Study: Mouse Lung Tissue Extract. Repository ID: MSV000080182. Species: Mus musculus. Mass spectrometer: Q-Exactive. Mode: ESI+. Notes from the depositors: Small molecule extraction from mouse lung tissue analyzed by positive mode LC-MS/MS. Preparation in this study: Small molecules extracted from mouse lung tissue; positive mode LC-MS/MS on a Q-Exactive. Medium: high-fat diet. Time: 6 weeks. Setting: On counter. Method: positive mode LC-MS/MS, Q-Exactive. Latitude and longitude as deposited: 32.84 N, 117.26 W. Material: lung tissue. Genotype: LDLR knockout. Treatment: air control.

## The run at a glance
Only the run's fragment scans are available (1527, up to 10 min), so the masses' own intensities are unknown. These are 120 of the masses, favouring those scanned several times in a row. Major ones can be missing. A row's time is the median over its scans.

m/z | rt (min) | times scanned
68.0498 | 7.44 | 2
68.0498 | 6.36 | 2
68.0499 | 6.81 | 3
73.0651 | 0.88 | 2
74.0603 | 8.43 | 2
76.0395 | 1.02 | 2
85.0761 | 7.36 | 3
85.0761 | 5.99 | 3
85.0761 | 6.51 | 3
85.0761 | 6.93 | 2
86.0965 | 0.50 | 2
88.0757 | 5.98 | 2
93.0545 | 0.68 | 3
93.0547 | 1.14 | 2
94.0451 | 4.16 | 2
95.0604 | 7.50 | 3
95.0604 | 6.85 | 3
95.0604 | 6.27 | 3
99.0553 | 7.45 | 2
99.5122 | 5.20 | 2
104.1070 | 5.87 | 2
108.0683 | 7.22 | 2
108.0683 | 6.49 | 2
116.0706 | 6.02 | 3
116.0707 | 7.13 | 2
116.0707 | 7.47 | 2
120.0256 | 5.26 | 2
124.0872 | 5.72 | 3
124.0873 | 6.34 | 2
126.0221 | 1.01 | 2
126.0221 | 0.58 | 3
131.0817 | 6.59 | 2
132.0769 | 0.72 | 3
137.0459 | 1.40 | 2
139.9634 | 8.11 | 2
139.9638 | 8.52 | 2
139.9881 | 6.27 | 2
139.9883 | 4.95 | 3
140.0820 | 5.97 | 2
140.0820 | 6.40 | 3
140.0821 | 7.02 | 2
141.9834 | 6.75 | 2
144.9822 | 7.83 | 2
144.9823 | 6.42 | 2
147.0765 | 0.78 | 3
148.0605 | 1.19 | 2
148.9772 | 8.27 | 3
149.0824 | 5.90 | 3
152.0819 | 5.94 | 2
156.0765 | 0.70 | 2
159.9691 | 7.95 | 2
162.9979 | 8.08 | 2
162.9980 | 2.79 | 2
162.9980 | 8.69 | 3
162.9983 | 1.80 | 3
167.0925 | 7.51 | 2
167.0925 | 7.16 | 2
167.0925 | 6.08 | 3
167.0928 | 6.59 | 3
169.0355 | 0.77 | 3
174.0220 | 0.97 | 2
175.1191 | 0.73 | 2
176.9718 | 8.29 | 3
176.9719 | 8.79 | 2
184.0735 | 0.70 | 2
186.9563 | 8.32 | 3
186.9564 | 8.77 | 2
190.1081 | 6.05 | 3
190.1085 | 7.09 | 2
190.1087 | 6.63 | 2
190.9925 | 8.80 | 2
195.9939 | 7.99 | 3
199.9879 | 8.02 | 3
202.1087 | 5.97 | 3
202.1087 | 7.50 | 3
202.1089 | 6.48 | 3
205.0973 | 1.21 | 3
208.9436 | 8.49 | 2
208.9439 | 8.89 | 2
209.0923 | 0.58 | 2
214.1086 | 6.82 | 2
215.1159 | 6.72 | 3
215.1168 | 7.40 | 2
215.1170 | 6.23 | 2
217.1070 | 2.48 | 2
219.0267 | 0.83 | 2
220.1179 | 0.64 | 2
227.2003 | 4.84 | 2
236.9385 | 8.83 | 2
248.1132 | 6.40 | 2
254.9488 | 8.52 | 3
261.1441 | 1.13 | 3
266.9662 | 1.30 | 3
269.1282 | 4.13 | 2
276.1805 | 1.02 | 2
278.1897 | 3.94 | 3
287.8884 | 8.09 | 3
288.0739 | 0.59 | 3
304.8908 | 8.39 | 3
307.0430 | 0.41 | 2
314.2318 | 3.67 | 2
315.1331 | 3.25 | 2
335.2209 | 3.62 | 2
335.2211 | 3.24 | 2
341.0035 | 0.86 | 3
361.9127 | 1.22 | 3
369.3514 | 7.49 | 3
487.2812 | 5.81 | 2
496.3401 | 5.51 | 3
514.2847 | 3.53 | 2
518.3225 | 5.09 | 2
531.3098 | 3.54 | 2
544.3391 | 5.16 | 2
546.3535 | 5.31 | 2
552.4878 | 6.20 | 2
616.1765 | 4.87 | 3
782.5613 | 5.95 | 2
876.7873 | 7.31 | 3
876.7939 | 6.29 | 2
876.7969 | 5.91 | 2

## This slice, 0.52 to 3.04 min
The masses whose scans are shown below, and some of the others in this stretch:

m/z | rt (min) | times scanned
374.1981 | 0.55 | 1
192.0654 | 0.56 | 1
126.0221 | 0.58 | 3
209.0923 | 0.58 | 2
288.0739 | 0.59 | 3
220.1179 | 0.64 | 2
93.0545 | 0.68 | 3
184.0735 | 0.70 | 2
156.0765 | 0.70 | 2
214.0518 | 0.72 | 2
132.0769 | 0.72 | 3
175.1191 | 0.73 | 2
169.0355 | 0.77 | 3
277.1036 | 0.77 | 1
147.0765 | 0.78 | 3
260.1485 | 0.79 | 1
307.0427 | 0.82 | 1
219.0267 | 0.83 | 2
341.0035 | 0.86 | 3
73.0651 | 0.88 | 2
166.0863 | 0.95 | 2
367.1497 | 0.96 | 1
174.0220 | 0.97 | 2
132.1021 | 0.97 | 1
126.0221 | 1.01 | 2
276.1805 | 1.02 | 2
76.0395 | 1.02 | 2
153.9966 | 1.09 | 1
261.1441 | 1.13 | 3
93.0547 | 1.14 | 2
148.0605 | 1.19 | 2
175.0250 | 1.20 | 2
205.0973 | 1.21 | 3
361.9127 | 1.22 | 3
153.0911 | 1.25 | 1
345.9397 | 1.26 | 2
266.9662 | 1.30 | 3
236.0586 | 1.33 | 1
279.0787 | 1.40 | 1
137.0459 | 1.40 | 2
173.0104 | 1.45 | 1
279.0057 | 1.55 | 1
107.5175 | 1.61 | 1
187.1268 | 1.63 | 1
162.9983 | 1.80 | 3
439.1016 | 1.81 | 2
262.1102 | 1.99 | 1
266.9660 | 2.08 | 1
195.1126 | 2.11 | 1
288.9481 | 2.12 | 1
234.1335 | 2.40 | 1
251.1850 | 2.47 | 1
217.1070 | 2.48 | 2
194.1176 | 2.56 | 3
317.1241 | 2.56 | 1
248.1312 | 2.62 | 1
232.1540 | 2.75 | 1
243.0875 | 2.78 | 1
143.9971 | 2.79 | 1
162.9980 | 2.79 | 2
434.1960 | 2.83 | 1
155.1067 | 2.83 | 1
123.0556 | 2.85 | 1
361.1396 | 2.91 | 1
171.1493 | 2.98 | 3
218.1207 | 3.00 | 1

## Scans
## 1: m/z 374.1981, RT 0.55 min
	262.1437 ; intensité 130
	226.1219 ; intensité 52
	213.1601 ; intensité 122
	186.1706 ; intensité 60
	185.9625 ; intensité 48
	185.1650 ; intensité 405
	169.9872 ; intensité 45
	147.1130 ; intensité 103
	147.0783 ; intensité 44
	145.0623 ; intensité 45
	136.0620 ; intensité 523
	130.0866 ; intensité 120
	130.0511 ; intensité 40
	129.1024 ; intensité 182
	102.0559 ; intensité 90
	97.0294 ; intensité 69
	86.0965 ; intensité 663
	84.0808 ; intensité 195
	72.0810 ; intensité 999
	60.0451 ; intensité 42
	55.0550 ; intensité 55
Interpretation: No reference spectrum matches. No formula scored well. Low-mass fragments fit 102.0559 C4H8NO2+, 97.0294 C5H5O2+, 86.0965 C5H12N+, 84.0808 C5H10N+, 72.0810 C4H10N+, 55.0550 C4H7+.

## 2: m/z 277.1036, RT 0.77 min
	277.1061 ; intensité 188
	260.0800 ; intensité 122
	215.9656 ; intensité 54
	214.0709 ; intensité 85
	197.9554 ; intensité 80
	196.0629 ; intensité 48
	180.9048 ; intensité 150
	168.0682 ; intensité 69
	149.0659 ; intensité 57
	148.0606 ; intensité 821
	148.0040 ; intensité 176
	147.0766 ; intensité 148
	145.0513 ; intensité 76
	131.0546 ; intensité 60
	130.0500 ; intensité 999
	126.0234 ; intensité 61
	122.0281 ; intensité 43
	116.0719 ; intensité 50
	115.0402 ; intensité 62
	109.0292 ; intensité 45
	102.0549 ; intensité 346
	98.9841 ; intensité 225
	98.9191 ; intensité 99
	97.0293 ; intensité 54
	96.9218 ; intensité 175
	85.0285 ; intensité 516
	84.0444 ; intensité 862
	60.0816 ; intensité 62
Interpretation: Tentatively .gamma.-Glutamyl-L-glutamic Acid, NC(CCC(=O)NC(CCC(=O)O)C(=O)O)C(=O)O (C10H16N2O7, [M+H]+).
Ranked candidates for C10H16N2O7 [M+H]+:
  0.66 .gamma.-Glutamyl-L-glutamic Acid, NC(CCC(=O)NC(CCC(=O)O)C(=O)O)C(=O)O
  0.10 Glu-glu, NC(CCC(=O)O)C(=O)NC(CCC(=O)O)C(=O)O
  0.24 other
Annotated peaks:
  m/z 60.0816 C3H10N+
  m/z 84.0444 C4H6NO+
  m/z 85.0285 C4H5O2+
  m/z 97.0293 C5H5O2+
  m/z 102.0549 C4H8NO2+
  m/z 109.0292 C6H5O2+
  m/z 115.0402 C5H7O3+
  m/z 116.0719 C5H10NO2+
  m/z 130.0500 C5H8NO3+
  m/z 147.0766 C5H11N2O3+
  m/z 148.0606 C5H10NO4+
  m/z 214.0709 C9H12NO5+ (CH5NO2 lost)
  m/z 277.1061 precursor

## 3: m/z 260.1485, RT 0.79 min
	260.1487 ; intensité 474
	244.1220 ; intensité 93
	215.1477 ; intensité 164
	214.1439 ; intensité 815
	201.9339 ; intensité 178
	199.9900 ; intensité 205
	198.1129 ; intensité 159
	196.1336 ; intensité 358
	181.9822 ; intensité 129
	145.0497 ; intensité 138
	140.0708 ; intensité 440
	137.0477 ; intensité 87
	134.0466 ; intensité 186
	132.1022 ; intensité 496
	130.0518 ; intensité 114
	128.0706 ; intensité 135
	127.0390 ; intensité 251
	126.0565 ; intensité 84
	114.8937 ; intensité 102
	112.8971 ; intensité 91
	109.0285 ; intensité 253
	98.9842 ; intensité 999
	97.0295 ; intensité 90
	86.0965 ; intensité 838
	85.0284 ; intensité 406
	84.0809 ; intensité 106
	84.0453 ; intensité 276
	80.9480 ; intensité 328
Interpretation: Best ion formula, uncertain: C12H22NO5+. Likely class: Carboxylic acids and derivatives.
Annotated peaks:
  m/z 84.0453 C4H6NO+
  m/z 84.0809 C5H10N+
  m/z 85.0284 C4H5O2+
  m/z 86.0965 C5H12N+
  m/z 97.0295 C5H5O2+
  m/z 109.0285 C6H5O2+
  m/z 127.0390 C6H7O3+
  m/z 128.0706 C6H10NO2+
  m/z 132.1022 C6H14NO2+
  m/z 140.0708 C7H10NO2+
  m/z 145.0497 C6H9O4+
  m/z 196.1336 C11H18NO2+ (CH2O2 + H2O lost)
  m/z 198.1129 C10H16NO3+ (C2H6O2 lost)
  m/z 214.1439 C11H20NO3+ (CH2O2 lost)
  m/z 260.1487 precursor

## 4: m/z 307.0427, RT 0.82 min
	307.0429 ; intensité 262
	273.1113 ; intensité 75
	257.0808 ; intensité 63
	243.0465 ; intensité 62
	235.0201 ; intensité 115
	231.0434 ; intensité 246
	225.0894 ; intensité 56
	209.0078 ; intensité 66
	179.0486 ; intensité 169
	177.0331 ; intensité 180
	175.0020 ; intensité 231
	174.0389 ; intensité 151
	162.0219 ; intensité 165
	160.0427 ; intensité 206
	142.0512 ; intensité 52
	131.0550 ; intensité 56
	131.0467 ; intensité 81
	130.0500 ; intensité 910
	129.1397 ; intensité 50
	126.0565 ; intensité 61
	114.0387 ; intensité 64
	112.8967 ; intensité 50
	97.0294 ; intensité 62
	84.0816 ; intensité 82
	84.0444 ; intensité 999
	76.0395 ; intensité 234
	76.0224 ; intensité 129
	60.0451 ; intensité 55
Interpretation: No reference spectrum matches. No formula scored well. Mass differences fit C5H8O4 to 175.0020. Low-mass fragments fit 130.0500 C5H8NO3+, 97.0294 C5H5O2+, 84.0816 C5H10N+, 84.0444 C4H6NO+, 76.0395 C2H6NO2+, 60.0451 C2H6NO+.

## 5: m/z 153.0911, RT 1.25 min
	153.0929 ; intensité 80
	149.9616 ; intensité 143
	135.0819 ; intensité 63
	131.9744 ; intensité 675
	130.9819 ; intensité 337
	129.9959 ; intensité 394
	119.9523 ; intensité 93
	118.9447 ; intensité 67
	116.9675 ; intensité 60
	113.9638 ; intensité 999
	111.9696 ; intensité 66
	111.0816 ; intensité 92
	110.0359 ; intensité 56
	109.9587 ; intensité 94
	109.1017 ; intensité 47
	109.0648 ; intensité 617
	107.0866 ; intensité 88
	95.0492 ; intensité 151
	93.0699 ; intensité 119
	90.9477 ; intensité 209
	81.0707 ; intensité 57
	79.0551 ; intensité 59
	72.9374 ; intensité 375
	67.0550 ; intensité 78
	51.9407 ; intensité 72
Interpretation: Ion formula C9H13O2+; adduct and structure open. This scan alone may not settle the call. Much of the strong signal is not assigned to this ion.

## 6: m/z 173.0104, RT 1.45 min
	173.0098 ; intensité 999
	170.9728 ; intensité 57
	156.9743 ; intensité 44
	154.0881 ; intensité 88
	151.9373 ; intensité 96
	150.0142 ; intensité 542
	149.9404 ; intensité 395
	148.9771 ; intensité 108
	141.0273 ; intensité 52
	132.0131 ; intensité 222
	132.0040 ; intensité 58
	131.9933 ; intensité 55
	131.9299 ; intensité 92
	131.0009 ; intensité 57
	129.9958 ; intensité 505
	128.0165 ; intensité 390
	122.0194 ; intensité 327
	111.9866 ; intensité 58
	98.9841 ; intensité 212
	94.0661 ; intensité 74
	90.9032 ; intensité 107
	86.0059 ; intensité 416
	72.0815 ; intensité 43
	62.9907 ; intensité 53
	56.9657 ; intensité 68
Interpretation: Best ion formula, uncertain: C6H6NO3S+. What was isolated is the M+1 isotope of that ion.

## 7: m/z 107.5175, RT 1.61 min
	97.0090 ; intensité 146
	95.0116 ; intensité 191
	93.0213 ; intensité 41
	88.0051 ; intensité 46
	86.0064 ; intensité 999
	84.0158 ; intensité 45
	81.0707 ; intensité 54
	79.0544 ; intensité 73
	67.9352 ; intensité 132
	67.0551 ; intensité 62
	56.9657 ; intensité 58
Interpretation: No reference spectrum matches. No formula scored well.

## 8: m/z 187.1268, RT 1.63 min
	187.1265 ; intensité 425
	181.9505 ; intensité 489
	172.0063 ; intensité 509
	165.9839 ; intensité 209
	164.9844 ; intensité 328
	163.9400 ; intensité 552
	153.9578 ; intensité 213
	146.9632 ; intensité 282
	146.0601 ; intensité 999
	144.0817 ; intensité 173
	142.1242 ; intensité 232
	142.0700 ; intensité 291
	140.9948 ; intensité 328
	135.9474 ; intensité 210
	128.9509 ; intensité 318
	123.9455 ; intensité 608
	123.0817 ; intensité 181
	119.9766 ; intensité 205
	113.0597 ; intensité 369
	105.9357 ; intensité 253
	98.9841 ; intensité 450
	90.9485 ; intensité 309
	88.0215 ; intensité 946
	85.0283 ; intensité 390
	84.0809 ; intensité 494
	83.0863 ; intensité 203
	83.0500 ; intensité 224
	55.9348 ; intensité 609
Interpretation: Best ion formula, uncertain: C9H19N2S+. The call may need more than this one scan. Much of the strong signal is not assigned to this ion.

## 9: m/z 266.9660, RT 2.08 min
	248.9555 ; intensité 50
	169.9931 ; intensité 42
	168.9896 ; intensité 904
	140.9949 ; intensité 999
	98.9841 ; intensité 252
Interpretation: Likely 2,3-Bisphosphoglyceric acid, O=C(O)C(COP(=O)(O)O)OP(=O)(O)O (C3H8O10P2, [M+H]+). Likely class: Organic phosphonic acids and derivatives.
Ranked candidates for C3H8O10P2 [M+H]+:
  0.77 2,3-Bisphosphoglyceric acid, O=C(O)C(COP(=O)(O)O)OP(=O)(O)O
  0.09 1,3-Bisphosphoglyceric acid, O=C(OP(=O)(O)O)C(O)COP(=O)(O)O
  0.03 (1,2-dihydroxy-3-oxo-3-phosphonooxypropyl)phosphonic acid, O=C(OP(=O)(O)O)C(O)C(O)P(=O)(O)O
  0.11 other
Annotated peaks:
  m/z 98.9841 H4O4P+
  m/z 140.9949 C2H6O5P+
  m/z 168.9896 C3H6O6P+ (H3PO4 lost)
  m/z 248.9555 C3H7O9P2+ (H2O lost)

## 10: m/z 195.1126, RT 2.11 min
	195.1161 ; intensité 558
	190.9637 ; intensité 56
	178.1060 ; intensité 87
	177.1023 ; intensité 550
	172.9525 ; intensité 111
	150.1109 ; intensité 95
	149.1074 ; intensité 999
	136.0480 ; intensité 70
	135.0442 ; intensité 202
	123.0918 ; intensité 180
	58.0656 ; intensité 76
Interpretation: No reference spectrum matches. Tentative formulas, best first: C10H15N2O2+, score 0.94. Top candidate: [M+H]+ of C10H14N2O2. Assuming C10H15N2O2+: fragments: 177.1023 C10H13N2O+, 149.1074 C9H13N2+, 135.0442 C8H7O2+, 123.0918 C7H11N2+, 58.0656 C3H8N+. Mass differences fit H2O to 177.1023, CH2O2 to 149.1074.

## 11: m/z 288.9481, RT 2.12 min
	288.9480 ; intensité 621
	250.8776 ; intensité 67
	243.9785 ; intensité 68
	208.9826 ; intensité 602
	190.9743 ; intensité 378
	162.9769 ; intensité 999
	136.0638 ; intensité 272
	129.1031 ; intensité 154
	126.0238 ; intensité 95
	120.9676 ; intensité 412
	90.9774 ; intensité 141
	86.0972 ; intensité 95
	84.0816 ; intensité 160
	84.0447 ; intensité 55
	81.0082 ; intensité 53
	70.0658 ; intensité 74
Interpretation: Appears at about the same time as scan 9, and together they fit one molecule, C3H8O10P2, as [M+H]+ there and [M+Na]+ here. From this scan alone: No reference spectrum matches. No formula scored well. Mass differences fit HPO3 to 208.9826. Low-mass fragments fit 86.0972 C5H12N+, 84.0816 C5H10N+, 84.0447 C4H6NO+, 70.0658 C4H8N+.

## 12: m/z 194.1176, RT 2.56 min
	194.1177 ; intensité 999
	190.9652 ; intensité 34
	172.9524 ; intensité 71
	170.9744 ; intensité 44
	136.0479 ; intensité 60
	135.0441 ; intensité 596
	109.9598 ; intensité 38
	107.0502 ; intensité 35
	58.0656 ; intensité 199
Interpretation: Ion formula C11H16NO2+; adduct and structure open.
Ranked candidates for C11H16NO2 [M]+:
  0.15 (4-carboxyphenyl)methyl-trimethylazanium, C[N+](C)(C)Cc1ccc(C(=O)O)cc1
  0.07 C[N+](C)(C)CC(=O)c1ccc(O)cc1 (in silico)
  0.78 other
Annotated peaks:
  m/z 58.0656 C3H8N+
  m/z 107.0502 C7H7O+ (C4H9NO lost)
  m/z 135.0441 C8H7O2+ (C3H9N lost)
  m/z 194.1177 precursor

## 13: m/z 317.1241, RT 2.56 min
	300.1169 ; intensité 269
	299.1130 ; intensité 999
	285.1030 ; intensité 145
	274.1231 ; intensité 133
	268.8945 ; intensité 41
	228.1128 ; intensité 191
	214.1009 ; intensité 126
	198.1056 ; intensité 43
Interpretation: C15H17N4O4+; most likely C15H16N4O4 as [M+H]+. No structure assigned. Likely class: Pteridines and derivatives. This scan alone may not settle the call.
Annotated peaks:
  m/z 228.1128 C13H14N3O+ (C2H3NO3 lost)
  m/z 299.1130 C15H15N4O3+ (H2O lost)

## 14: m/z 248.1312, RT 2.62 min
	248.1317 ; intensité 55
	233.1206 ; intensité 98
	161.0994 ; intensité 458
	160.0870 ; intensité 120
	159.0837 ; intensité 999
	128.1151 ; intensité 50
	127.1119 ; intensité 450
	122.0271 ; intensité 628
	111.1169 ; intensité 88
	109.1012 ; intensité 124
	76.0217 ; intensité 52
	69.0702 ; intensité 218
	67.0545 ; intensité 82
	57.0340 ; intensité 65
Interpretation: C11H22NO3S+; most likely C11H21NO3S as [M+H]+. No structure assigned. Likely class: Carboxylic acids and derivatives.
Ranked candidates for C11H21NO3S [M+H]+:
  0.16 CCCCCC(=O)CCSCC(N)C(=O)O (in silico)
  0.84 other
Annotated peaks:
  m/z 57.0340 C3H5O+
  m/z 67.0545 C5H7+
  m/z 69.0702 C5H9+
  m/z 76.0217 C2H6NS+
  m/z 109.1012 C8H13+
  m/z 111.1169 C8H15+
  m/z 122.0271 C3H8NO2S+
  m/z 127.1119 C8H15O+
  m/z 159.0837 C8H15OS+ (C3H7NO2 lost)
  m/z 161.0994 C8H17OS+ (C3H5NO2 lost)
  m/z 248.1317 precursor

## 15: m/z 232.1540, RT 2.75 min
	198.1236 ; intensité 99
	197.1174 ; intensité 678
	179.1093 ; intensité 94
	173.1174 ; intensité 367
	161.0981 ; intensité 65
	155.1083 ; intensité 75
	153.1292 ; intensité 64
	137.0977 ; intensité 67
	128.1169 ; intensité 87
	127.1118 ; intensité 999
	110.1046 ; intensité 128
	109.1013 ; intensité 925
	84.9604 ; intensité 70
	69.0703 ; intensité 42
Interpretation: C11H22NO4+; most likely C11H18O4 as [M+NH4]+. No structure assigned.
Annotated peaks:
  m/z 69.0703 C5H9+
  m/z 109.1013 C8H13+
  m/z 127.1118 C8H15O+
  m/z 173.1174 C9H17O3+ (C2H5NO lost)
  m/z 197.1174 C11H17O3+ (H2O + NH3 lost)

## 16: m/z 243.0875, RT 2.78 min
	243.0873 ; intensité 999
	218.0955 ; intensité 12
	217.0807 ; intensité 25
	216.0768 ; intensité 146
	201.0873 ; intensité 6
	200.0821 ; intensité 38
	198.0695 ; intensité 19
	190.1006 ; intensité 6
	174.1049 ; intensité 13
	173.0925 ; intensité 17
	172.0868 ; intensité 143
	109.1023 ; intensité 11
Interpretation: [M+H]+, C12H10N4O2, Cc1cc2nc3nc(O)nc(O)c3nc2cc1C, lumichrome [level 2].
Annotated peaks:
  m/z 172.0868 C10H10N3+ (C2HNO2 lost)
  m/z 200.0821 C11H10N3O+ (HNCO lost)
  m/z 216.0768 C11H10N3O2+ (HCN lost)
  m/z 243.0873 precursor

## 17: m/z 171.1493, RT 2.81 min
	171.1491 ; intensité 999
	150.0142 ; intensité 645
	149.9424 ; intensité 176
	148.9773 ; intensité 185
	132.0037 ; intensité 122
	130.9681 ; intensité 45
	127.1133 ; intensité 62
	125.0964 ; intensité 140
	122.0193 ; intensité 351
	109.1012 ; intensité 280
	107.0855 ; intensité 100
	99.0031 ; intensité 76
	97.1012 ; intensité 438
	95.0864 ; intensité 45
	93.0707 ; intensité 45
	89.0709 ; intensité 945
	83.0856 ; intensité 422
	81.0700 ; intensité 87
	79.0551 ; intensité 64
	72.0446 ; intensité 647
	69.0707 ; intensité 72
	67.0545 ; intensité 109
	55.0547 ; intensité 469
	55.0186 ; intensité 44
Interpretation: C9H19N2O+; most likely C9H18N2O as [M+H]+. No structure assigned.
Annotated peaks:
  m/z 55.0186 C3H3O+
  m/z 55.0547 C4H7+
  m/z 67.0545 C5H7+
  m/z 69.0707 C5H9+
  m/z 72.0446 C3H6NO+ (C6H13N lost)
  m/z 79.0551 C6H7+
  m/z 81.0700 C6H9+ (C3H10N2O lost)
  m/z 83.0856 C6H11+ (C3H8N2O lost)
  m/z 89.0709 C3H9N2O+ (C6H10 lost)
  m/z 93.0707 C7H9+
  m/z 95.0864 C7H11+ (C2H8N2O lost)
  m/z 97.1012 C7H13+ (C2H6N2O lost)
  m/z 107.0855 C8H11+
  m/z 109.1012 C8H13+ (CH6N2O lost)
  m/z 125.0964 C8H13O+ (CH6N2 lost)
  m/z 171.1491 precursor

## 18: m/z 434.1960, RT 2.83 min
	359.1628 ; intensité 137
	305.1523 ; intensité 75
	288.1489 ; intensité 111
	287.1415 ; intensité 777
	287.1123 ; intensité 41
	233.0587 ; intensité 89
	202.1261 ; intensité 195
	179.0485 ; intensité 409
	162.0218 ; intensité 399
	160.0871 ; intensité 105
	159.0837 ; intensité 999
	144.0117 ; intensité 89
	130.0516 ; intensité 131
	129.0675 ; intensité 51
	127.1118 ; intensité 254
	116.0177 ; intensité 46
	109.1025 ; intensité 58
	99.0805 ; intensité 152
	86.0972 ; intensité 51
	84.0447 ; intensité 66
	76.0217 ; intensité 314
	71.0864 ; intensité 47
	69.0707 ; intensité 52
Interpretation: C18H32N3O7S+; most likely C18H31N3O7S as [M+H]+. No structure assigned. Likely class: Carboxylic acids and derivatives.
Ranked candidates for C18H31N3O7S [M+H]+:
  0.21 CCCCCC(=O)CCSCC(NC(=O)CCC(N)C(=O)O)C(=O)NCC(=O)O (in silico)
  0.79 other
Annotated peaks:
  m/z 69.0707 C5H9+
  m/z 71.0864 C5H11+
  m/z 76.0217 C2H6NS+
  m/z 84.0447 C4H6NO+
  m/z 86.0972 C5H12N+
  m/z 99.0805 C6H11O+
  m/z 116.0177 C4H6NOS+
  m/z 127.1118 C8H15O+
  m/z 130.0516 C8H6N2+•
  m/z 144.0117 C5H6NO2S+
  m/z 159.0837 C8H15OS+
  m/z 162.0218 C5H8NO3S+
  m/z 202.1261 C10H20NOS+
  m/z 287.1415 C13H23N2O3S+
  m/z 305.1523 C13H25N2O4S+
  m/z 359.1628 C16H27N2O5S+ (C2H5NO2 lost)

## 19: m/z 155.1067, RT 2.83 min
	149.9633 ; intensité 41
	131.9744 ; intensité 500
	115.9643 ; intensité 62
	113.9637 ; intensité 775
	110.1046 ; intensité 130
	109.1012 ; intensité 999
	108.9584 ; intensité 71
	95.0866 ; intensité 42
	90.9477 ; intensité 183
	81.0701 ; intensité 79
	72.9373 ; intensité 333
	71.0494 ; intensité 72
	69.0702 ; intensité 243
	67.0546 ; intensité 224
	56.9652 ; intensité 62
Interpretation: C9H15O2+; most likely C9H14O2 as [M+H]+. No structure assigned. Much of the strong signal is not assigned to this ion.

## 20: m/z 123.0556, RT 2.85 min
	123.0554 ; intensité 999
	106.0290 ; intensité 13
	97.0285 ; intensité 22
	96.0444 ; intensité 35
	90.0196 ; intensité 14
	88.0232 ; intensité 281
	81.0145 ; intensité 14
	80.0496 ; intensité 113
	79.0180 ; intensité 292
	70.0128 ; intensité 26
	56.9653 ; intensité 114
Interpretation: C6H7N2O+; most likely C6H6N2O as [M+H]+. No structure assigned. Likely class: Pyridines and derivatives.
Ranked candidates for C6H6N2O [M+H]+:
  0.42 Nicotinamide, NC(=O)c1cccnc1
  0.58 other
Annotated peaks:
  m/z 79.0180 C5H3O+ (CH4N2 lost)
  m/z 80.0496 C5H6N+ (HNCO lost)
  m/z 96.0444 C5H6NO+ (HCN lost)
  m/z 106.0290 C6H4NO+ (NH3 lost)
  m/z 123.0554 precursor

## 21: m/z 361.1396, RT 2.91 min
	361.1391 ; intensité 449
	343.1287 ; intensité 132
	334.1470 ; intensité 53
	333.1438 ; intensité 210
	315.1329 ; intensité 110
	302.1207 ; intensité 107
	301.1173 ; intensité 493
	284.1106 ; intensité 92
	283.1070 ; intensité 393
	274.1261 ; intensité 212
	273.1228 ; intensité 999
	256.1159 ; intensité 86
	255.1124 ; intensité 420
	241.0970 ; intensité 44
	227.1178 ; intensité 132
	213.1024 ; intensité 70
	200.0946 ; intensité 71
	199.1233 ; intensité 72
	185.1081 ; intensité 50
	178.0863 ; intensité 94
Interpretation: C18H21N2O6+; most likely C18H20N2O6 as [M+H]+. No structure assigned.
Ranked candidates for C18H20N2O6 [M+H]+:
  0.09 CC1=C(CCC(=O)O)C(=Cc2[nH]c(C=O)c(C)c2CCC(=O)O)NC1=O (in silico)
  0.03 Cc1c(-c2[nH]c(C=O)c(CCC(=O)O)c2C)[nH]c(C=O)c1CCC(=O)O (in silico)
  0.03 Cc1c(C=O)[nH]c(-c2[nH]c(C=O)c(C)c2CCC(=O)O)c1CCC(=O)O (in silico)
  0.85 other
Annotated peaks:
  m/z 178.0863 C10H12NO2+
  m/z 185.1081 C12H13N2+
  m/z 199.1233 C13H15N2+
  m/z 213.1024 C13H13N2O+
  m/z 227.1178 C14H15N2O+
  m/z 241.0970 C14H13N2O2+
  m/z 255.1124 C15H15N2O2+
  m/z 273.1228 C15H17N2O3+ (C3H4O3 lost)
  m/z 283.1070 C16H15N2O3+ (C2H6O3 lost)
  m/z 301.1173 C16H17N2O4+ (C2H4O2 lost)
  m/z 315.1329 C17H19N2O4+ (CH2O2 lost)
  m/z 333.1438 C17H21N2O5+ (CO lost)
  m/z 343.1287 C18H19N2O5+ (H2O lost)
  m/z 361.1391 precursor

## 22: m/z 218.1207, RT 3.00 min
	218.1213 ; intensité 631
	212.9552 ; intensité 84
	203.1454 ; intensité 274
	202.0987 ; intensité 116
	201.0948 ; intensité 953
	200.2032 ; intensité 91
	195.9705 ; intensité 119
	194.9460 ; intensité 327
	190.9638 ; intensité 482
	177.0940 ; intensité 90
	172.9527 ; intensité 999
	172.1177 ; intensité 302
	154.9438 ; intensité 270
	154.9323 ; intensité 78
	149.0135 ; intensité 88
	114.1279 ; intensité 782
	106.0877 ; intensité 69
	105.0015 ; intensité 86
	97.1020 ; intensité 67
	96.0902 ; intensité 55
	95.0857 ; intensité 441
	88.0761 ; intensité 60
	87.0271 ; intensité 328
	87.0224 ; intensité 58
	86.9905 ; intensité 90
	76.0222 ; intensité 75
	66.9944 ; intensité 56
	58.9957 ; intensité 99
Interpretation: Ion formula C10H20NO2S+; adduct and structure open.

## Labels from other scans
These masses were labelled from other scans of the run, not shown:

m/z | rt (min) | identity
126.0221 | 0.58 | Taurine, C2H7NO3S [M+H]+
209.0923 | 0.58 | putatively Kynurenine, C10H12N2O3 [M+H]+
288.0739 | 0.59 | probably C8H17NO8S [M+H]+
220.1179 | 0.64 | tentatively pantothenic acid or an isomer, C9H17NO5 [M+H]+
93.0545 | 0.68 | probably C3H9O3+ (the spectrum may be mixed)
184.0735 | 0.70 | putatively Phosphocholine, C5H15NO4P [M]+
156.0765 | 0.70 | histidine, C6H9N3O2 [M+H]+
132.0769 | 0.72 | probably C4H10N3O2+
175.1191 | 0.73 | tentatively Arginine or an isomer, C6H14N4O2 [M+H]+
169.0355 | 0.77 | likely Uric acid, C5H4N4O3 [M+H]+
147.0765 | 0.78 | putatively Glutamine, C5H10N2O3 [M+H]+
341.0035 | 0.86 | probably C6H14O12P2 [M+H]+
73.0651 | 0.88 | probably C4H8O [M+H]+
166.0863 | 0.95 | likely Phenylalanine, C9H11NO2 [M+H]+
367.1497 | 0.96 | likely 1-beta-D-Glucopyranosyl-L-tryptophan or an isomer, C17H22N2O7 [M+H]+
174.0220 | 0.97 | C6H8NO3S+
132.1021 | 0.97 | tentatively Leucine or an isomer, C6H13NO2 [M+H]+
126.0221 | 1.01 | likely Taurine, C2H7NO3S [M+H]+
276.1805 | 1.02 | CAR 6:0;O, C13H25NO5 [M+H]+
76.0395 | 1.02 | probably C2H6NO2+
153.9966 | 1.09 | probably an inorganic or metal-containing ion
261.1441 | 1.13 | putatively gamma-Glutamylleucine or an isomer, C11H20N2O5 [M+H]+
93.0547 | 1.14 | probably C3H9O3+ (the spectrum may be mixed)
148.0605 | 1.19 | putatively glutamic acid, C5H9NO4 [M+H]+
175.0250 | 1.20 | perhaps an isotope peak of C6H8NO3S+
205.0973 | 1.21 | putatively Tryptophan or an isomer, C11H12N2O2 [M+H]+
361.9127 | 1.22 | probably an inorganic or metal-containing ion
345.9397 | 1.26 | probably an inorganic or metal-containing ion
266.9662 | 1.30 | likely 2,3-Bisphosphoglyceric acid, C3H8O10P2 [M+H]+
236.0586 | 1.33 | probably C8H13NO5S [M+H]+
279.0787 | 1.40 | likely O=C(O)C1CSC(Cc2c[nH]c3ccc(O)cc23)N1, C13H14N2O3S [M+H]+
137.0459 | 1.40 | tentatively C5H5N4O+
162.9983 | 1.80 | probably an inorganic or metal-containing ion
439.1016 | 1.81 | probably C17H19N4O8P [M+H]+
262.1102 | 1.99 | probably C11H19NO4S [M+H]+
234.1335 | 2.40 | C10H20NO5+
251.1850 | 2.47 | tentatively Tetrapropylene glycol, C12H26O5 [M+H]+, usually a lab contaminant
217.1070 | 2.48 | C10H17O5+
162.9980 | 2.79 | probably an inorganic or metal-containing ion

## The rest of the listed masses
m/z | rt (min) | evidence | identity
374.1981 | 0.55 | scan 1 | unassigned
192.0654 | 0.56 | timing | probably [M+H-NH3]+ of the molecule that gives 209.0923 (putatively Kynurenine)
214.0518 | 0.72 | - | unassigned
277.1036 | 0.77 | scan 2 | tentatively .gamma.-Glutamyl-L-glutamic Acid, C10H16N2O7 [M+H]+
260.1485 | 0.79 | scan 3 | tentatively C12H22NO5+
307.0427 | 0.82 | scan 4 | unassigned
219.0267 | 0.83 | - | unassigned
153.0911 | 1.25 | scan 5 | probably C9H13O2+ (the spectrum may be mixed)
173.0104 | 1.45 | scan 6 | perhaps an isotope peak of C6H6NO3S+
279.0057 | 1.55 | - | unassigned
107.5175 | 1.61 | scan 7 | unassigned
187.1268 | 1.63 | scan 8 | tentatively C9H19N2S+ (the spectrum may be mixed)
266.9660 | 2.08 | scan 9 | likely 2,3-Bisphosphoglyceric acid, C3H8O10P2 [M+H]+
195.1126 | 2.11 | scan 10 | unassigned
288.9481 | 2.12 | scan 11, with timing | probably [M+Na]+ of the molecule that gives 266.9660 (likely 2,3-Bisphosphoglyceric acid)
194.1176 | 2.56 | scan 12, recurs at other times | C11H16NO2+ (perhaps background, or a peak's tail)
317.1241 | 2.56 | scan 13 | probably C15H16N4O4 [M+H]+
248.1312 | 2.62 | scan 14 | probably C11H21NO3S [M+H]+
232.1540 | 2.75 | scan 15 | probably C11H18O4 [M+NH4]+
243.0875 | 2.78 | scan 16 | putatively lumichrome, C12H10N4O2 [M+H]+
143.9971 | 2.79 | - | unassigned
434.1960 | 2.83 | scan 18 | probably C18H31N3O7S [M+H]+
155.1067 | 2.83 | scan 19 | probably C9H14O2 [M+H]+ (the spectrum may be mixed)
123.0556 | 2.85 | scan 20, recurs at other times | probably C6H6N2O [M+H]+ (perhaps background, or a peak's tail)
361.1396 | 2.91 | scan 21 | probably C18H20N2O6 [M+H]+
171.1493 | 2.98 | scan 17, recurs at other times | probably C9H18N2O [M+H]+ (perhaps background, or a peak's tail)
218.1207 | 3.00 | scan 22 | probably C10H20NO2S+

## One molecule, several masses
- At 0.58 min, 2 masses probably come from one molecule, putatively Kynurenine (C10H12N2O3): 209.0923 [M+H]+ and 192.0654 [M+H-NH3]+.
- At 2.08 min, 2 masses probably come from one molecule, likely 2,3-Bisphosphoglyceric acid (C3H8O10P2): 266.9660 [M+H]+ and 288.9481 [M+Na]+.